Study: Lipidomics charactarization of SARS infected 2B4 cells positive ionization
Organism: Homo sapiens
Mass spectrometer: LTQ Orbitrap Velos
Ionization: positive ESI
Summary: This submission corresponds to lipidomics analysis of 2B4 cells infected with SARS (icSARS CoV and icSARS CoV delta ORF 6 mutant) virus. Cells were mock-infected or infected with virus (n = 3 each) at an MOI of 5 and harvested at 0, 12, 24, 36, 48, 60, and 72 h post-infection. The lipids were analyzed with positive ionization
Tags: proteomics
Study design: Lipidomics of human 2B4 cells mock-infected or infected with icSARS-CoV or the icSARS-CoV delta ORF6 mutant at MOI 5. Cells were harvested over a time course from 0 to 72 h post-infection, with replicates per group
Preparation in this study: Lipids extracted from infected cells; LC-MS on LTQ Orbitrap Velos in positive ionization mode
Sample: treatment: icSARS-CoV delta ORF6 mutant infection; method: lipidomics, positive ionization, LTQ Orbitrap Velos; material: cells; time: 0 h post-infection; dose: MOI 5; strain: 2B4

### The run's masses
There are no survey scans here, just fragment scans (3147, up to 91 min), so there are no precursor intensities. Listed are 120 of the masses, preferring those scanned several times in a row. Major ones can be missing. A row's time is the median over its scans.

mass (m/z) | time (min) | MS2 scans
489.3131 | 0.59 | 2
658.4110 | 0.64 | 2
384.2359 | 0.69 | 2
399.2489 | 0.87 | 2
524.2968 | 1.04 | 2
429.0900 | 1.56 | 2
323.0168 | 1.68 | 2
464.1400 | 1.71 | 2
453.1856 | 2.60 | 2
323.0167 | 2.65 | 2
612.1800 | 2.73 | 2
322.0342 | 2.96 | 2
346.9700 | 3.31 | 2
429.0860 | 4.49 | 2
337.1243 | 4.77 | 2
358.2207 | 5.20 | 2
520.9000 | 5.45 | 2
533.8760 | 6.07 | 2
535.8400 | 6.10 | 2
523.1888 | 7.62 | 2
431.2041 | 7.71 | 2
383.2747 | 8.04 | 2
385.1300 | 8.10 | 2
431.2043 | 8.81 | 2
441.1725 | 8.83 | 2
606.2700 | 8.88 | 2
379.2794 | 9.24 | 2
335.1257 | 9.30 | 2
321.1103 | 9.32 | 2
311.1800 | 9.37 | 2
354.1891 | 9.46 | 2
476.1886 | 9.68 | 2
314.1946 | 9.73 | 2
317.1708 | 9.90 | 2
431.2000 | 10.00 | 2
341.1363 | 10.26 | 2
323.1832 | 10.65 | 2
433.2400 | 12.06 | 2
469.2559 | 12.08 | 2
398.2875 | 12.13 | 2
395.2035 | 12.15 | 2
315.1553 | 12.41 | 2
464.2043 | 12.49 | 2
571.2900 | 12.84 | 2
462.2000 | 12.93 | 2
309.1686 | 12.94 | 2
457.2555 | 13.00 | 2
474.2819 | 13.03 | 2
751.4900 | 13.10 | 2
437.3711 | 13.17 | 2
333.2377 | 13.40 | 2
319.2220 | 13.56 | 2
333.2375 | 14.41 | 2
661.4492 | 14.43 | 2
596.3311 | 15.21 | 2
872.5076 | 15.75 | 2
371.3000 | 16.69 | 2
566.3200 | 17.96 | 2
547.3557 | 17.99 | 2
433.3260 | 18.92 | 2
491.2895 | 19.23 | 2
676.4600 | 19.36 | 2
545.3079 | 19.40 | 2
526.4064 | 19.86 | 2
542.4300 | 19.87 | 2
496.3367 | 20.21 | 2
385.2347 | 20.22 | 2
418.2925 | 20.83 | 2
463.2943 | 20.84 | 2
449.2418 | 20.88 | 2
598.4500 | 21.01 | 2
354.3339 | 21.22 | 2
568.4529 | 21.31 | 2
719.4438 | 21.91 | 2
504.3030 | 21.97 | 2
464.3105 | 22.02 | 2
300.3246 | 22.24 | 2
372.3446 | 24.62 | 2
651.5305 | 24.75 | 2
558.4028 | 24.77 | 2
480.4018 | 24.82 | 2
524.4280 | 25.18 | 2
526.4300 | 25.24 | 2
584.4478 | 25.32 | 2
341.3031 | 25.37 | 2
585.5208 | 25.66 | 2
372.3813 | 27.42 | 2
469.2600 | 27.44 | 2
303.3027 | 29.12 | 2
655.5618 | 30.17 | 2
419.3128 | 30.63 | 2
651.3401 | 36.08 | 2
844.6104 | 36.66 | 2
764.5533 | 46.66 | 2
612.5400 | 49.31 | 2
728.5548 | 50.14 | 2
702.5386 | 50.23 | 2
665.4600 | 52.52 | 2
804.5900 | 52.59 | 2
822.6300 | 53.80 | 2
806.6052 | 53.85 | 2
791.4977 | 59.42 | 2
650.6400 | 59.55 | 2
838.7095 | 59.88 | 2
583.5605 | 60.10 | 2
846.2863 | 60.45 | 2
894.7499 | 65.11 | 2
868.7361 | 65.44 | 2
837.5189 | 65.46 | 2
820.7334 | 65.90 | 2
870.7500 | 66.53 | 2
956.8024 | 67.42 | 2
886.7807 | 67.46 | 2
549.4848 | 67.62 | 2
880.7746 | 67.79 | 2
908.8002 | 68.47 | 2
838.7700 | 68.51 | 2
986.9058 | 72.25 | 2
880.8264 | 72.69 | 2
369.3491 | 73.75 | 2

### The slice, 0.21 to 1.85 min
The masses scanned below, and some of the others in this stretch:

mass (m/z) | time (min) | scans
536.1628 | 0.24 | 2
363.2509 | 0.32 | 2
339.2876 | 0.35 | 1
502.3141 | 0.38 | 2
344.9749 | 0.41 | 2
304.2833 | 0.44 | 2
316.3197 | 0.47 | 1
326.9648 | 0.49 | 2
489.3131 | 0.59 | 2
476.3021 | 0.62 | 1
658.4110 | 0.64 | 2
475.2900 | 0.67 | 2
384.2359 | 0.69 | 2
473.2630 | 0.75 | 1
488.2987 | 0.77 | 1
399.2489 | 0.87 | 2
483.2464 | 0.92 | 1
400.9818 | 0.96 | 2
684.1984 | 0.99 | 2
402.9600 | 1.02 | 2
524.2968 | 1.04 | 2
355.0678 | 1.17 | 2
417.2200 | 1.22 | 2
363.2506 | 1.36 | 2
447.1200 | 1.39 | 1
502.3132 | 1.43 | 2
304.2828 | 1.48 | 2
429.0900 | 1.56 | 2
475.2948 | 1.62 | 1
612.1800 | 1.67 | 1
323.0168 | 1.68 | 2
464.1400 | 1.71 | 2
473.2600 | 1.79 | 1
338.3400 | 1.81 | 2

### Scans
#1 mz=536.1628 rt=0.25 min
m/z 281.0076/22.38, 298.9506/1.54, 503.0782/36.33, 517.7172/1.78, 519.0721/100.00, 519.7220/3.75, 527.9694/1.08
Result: Reads as siloxane background ion. This scan alone may not settle the call.

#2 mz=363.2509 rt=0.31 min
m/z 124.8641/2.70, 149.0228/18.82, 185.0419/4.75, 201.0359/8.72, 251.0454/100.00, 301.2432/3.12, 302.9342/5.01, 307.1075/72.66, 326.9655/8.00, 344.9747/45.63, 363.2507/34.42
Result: Tentative composition C22H35O4+. Some main peaks are unassigned, so the spectrum may be mixed.

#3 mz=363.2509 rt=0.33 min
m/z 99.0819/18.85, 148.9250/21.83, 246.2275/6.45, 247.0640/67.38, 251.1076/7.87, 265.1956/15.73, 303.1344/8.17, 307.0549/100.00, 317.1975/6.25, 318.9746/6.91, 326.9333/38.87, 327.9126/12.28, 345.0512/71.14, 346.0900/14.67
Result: Tentative composition C22H35O4+. This scan alone may not settle the call. Some main peaks are unassigned, so the spectrum may be mixed.

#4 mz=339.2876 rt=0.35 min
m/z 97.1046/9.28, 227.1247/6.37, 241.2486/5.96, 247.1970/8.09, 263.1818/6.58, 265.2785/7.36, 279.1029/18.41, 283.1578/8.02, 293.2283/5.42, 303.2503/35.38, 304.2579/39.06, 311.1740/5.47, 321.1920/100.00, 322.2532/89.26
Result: Composition C21H39O3+; not identified further. This scan alone may not settle the call. Some main peaks are unassigned, so the spectrum may be mixed.

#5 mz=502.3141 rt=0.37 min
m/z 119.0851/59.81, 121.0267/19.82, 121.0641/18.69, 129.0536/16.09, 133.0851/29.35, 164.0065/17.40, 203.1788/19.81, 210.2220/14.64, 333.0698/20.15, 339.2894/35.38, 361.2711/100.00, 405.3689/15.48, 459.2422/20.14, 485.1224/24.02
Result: Tentative composition C29H44NO6+. This scan alone may not settle the call.
Fragment ions: 119.0851: C9H11+; 121.0641: C8H9O+; 129.0536: C6H9O3+; 203.1788: C15H23+; 339.2894: C21H39O3+; 361.2711: C23H37O3+

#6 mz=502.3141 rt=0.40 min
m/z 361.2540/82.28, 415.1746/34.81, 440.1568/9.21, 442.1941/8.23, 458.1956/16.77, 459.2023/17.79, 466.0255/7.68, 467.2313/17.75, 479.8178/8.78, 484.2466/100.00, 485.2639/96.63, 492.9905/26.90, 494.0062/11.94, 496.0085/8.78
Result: Tentative composition C29H44NO6+. This scan alone may not settle the call. Some main peaks are unassigned, so the spectrum may be mixed.

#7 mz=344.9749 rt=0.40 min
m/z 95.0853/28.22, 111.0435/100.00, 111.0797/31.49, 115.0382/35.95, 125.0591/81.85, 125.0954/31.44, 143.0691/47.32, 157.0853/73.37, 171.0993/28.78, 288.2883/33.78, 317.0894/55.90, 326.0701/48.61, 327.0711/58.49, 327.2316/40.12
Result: By mass alone: 125.0591 C7H9O2+, 115.0382 C5H7O3+, 111.0435 C6H7O2+, 95.0853 C7H11+. Formula: undetermined. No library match.

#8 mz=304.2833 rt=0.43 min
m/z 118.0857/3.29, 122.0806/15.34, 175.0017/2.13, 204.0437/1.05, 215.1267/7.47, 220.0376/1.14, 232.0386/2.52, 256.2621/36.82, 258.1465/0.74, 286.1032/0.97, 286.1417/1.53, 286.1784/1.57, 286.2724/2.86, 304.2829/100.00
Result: Tentatively N,N-bis(2-hydroxyethyl)tridecan-1-amine oxide, CCCCCCCCCCCCC[N+]([O-])(CCO)CCO or a related isomer (C17H37NO3, [M+H]+).
Fragment ions: 118.0857: C5H12NO2+; 122.0806: C4H12NO3+; 256.2621: C16H34NO+ loss of CH4O2; 286.2724: C17H36NO2+ loss of H2O; 304.2829: C17H38NO3+ precursor

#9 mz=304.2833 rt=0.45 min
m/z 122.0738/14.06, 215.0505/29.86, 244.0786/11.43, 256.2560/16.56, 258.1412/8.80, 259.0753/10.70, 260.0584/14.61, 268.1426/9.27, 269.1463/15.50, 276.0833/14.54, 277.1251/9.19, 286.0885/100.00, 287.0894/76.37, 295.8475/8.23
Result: Composition C17H38NO3+; not identified further. This scan alone may not settle the call. Some main peaks are unassigned, so the spectrum may be mixed.

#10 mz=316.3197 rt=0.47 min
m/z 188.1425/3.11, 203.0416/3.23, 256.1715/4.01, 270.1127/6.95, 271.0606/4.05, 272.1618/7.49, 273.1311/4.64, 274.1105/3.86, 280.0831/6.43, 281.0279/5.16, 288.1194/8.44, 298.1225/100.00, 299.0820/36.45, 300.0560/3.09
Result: Tentative composition C19H42NO2+. Some main peaks are unassigned, so the spectrum may be mixed.

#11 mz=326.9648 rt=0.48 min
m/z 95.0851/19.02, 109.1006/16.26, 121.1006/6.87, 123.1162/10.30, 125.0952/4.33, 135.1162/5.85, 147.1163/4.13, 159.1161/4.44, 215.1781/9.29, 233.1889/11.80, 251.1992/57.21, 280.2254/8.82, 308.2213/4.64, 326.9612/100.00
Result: By mass alone: 123.1162 C9H15+, 121.1006 C9H13+, 109.1006 C8H13+, 95.0851 C7H11+. Formula: undetermined. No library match.

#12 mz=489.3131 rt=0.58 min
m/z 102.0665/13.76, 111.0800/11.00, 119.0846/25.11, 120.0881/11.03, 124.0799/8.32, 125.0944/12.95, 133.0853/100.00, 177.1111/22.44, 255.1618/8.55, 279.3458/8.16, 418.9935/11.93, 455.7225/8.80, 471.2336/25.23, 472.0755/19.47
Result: By mass alone: 133.0853 C6H13O3+, 119.0846 C9H11+, 111.0800 C7H11O+. Possible markers: 133.0853 (polyethylene glycol unit). Formula: undetermined. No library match.

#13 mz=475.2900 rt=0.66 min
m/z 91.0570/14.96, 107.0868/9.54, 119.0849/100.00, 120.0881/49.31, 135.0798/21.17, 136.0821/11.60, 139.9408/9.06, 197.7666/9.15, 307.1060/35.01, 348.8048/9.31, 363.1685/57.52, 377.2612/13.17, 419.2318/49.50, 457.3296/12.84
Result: By mass alone: 135.0798 C9H11O+, 119.0849 C9H11+. Formula: undetermined. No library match.

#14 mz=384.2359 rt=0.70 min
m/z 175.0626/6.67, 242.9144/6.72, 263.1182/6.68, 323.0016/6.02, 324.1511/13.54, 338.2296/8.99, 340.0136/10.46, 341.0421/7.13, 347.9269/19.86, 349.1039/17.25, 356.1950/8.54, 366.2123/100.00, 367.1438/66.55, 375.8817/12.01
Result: Tentative composition C20H34NO6+. Some main peaks are unassigned, so the spectrum may be mixed.

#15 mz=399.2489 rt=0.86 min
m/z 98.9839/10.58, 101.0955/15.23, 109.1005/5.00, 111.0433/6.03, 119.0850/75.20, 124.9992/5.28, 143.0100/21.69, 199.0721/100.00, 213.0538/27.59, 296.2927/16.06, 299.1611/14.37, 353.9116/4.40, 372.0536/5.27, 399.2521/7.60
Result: Tentatively Tri(butoxyethyl)phosphate, CCCCOCCOP(=O)(OCCOCCCC)OCCOCCCC (C18H39O7P, [M+H]+).
Fragment ions: 98.9839: H4O4P+; 101.0955: C6H13O+; 109.1005: C8H13+; 111.0433: C6H7O2+; 119.0850: C9H11+; 124.9992: C2H6O4P+; 143.0100: C2H8O5P+; 199.0721: C6H16O5P+; 299.1611: C12H28O6P+; 399.2521: C18H40O7P+ precursor
Candidates for C18H39O7P [M+H]+, with the chance of each: 62% Tri(butoxyethyl)phosphate, CCCCOCCOP(=O)(OCCOCCCC)OCCOCCCC; 5% tris[1-(2-methylpropoxy)ethyl] phosphate, CC(C)COC(C)OP(=O)(OC(C)OCC(C)C)OC(C)OCC(C)C; 3% tris[2-(2-methylpropoxy)ethyl] phosphate, CC(C)COCCOP(=O)(OCCOCC(C)C)OCCOCC(C)C; 30% something else

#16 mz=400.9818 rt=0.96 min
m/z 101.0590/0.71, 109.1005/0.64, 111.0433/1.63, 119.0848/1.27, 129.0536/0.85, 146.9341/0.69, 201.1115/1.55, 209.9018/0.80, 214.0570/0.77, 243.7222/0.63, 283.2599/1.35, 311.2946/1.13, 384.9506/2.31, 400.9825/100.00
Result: By mass alone: 119.0848 C9H11+, 109.1005 C8H13+. Formula: undetermined. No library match.

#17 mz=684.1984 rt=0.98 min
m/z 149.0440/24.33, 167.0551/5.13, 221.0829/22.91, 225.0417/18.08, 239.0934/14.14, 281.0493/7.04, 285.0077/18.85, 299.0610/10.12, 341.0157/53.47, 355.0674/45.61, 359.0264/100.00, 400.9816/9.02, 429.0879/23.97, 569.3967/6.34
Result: Reads as siloxane background ion.

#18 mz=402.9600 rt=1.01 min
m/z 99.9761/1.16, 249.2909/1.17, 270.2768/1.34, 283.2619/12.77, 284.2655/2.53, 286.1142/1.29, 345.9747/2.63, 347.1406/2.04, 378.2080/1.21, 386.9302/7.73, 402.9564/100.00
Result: Reads as inorganic or metal-containing ion. This scan alone may not settle the call.

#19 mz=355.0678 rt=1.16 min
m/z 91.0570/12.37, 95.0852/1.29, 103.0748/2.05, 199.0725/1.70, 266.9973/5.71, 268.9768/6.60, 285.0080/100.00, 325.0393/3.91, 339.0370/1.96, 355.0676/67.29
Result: Reads as siloxane background ion.

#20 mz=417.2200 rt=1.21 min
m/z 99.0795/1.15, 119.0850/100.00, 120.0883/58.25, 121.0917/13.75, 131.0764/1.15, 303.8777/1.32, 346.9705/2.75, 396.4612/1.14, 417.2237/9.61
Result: By mass alone: 119.0850 C9H11+. Tentative formulas, best first: C19H33N2O8+ 0.15. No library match.

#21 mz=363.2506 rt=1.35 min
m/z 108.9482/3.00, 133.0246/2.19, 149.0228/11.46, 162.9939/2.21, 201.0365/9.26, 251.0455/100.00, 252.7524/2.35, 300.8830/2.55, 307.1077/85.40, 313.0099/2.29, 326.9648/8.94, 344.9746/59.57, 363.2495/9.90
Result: Tentative composition C22H35O4+. Some main peaks are unassigned, so the spectrum may be mixed.

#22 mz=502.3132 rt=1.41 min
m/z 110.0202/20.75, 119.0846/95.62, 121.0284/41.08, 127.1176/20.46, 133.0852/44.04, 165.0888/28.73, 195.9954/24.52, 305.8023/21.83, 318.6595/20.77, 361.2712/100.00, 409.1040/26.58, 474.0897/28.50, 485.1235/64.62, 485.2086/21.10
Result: Tentative composition C29H44NO6+. This scan alone may not settle the call.

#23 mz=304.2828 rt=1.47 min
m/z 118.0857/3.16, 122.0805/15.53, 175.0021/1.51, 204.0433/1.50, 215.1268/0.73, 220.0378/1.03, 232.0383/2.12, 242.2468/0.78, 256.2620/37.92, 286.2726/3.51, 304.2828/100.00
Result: Tentatively N,N-bis(2-hydroxyethyl)tridecan-1-amine oxide, CCCCCCCCCCCCC[N+]([O-])(CCO)CCO or a related isomer (C17H37NO3, [M+H]+).
Fragment ions: 118.0857: C5H12NO2+; 122.0805: C4H12NO3+; 256.2620: C16H34NO+ loss of CH4O2; 286.2726: C17H36NO2+ loss of H2O; 304.2828: C17H38NO3+ precursor
Candidates for C17H37NO3 [M+H]+, with the chance of each: 39% N,N-bis(2-hydroxyethyl)tridecan-1-amine oxide, CCCCCCCCCCCCC[N+]([O-])(CCO)CCO; 61% something else

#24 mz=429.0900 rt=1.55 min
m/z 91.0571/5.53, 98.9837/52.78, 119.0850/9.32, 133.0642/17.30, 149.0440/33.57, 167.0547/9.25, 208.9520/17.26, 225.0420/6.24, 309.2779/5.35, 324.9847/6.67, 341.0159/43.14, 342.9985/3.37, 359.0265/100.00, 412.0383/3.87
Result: Reads as siloxane background ion.

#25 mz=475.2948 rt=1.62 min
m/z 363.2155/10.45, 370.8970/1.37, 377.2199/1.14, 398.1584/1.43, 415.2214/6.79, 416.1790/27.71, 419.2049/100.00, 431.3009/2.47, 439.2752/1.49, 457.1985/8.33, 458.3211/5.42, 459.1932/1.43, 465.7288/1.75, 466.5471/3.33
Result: Tentative composition C28H44O4P+. This scan alone may not settle the call. Some main peaks are unassigned, so the spectrum may be mixed.

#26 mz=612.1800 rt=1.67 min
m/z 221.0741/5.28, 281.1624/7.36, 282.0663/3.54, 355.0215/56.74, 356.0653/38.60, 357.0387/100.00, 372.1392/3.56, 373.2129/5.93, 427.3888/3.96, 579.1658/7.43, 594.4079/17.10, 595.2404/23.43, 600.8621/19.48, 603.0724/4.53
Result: Reads as siloxane background ion. This scan alone may not settle the call.

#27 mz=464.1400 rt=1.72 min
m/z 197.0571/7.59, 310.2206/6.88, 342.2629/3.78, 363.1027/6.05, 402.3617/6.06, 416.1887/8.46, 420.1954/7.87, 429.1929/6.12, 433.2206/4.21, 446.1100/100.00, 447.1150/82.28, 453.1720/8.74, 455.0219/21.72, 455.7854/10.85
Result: Precursor loses NH3 to 447.1150. Formula: undetermined. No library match.

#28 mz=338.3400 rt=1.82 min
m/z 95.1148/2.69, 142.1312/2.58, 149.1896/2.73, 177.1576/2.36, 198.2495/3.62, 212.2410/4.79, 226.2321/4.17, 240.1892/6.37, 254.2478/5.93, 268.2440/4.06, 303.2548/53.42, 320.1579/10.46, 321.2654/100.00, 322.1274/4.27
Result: Composition C22H44NO+; not identified further. This scan alone may not settle the call. Some main peaks are unassigned, so the spectrum may be mixed.

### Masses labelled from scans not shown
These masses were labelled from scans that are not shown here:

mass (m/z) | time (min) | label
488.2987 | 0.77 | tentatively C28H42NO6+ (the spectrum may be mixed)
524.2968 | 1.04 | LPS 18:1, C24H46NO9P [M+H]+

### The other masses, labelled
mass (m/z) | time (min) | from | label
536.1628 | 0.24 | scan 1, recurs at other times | probably a siloxane background ion (perhaps background, or a peak's tail)
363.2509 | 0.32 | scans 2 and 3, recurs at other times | tentatively C22H35O4+ (the spectrum may be mixed) (perhaps background, or a peak's tail)
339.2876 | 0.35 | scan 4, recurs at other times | probably C21H39O3+ (the spectrum may be mixed) (perhaps background, or a peak's tail)
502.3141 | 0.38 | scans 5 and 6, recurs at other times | tentatively C29H44NO6+ (perhaps background, or a peak's tail)
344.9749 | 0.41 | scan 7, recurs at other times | not assigned (perhaps background, or a peak's tail)
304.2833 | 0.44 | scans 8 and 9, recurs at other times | tentatively N,N-bis(2-hydroxyethyl)tridecan-1-amine oxide or an isomer, C17H37NO3 [M+H]+, usually a lab contaminant (perhaps background, or a peak's tail)
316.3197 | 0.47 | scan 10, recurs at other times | tentatively C19H42NO2+ (the spectrum may be mixed) (perhaps background, or a peak's tail)
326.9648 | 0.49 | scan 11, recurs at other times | not assigned (perhaps background, or a peak's tail)
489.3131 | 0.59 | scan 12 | not assigned
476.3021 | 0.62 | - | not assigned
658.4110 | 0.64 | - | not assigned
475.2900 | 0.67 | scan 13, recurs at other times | not assigned (perhaps background, or a peak's tail)
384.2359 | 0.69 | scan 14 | tentatively C20H34NO6+ (the spectrum may be mixed)
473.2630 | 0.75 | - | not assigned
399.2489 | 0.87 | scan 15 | tentatively Tri(butoxyethyl)phosphate, C18H39O7P [M+H]+, usually a lab contaminant
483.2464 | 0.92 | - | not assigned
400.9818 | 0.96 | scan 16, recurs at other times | not assigned (perhaps background, or a peak's tail)
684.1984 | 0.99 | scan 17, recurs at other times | probably a siloxane background ion (perhaps background, or a peak's tail)
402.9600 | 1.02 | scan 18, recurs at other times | probably an inorganic or metal-containing ion (perhaps background, or a peak's tail)
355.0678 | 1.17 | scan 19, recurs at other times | probably a siloxane background ion (perhaps background, or a peak's tail)
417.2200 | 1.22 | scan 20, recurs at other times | not assigned (perhaps background, or a peak's tail)
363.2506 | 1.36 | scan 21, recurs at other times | tentatively C22H35O4+ (the spectrum may be mixed) (perhaps background, or a peak's tail)
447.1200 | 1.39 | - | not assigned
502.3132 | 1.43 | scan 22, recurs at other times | tentatively C29H44NO6+ (perhaps background, or a peak's tail)
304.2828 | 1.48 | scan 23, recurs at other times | tentatively N,N-bis(2-hydroxyethyl)tridecan-1-amine oxide or an isomer, C17H37NO3 [M+H]+, usually a lab contaminant (perhaps background, or a peak's tail)
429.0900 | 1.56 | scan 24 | probably a siloxane background ion
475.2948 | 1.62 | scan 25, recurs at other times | tentatively C28H44O4P+ (the spectrum may be mixed) (perhaps background, or a peak's tail)
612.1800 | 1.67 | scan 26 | probably a siloxane background ion
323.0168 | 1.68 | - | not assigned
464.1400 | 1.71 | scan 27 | not assigned
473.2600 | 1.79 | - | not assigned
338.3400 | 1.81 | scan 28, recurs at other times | probably C22H44NO+ (the spectrum may be mixed) (perhaps background, or a peak's tail)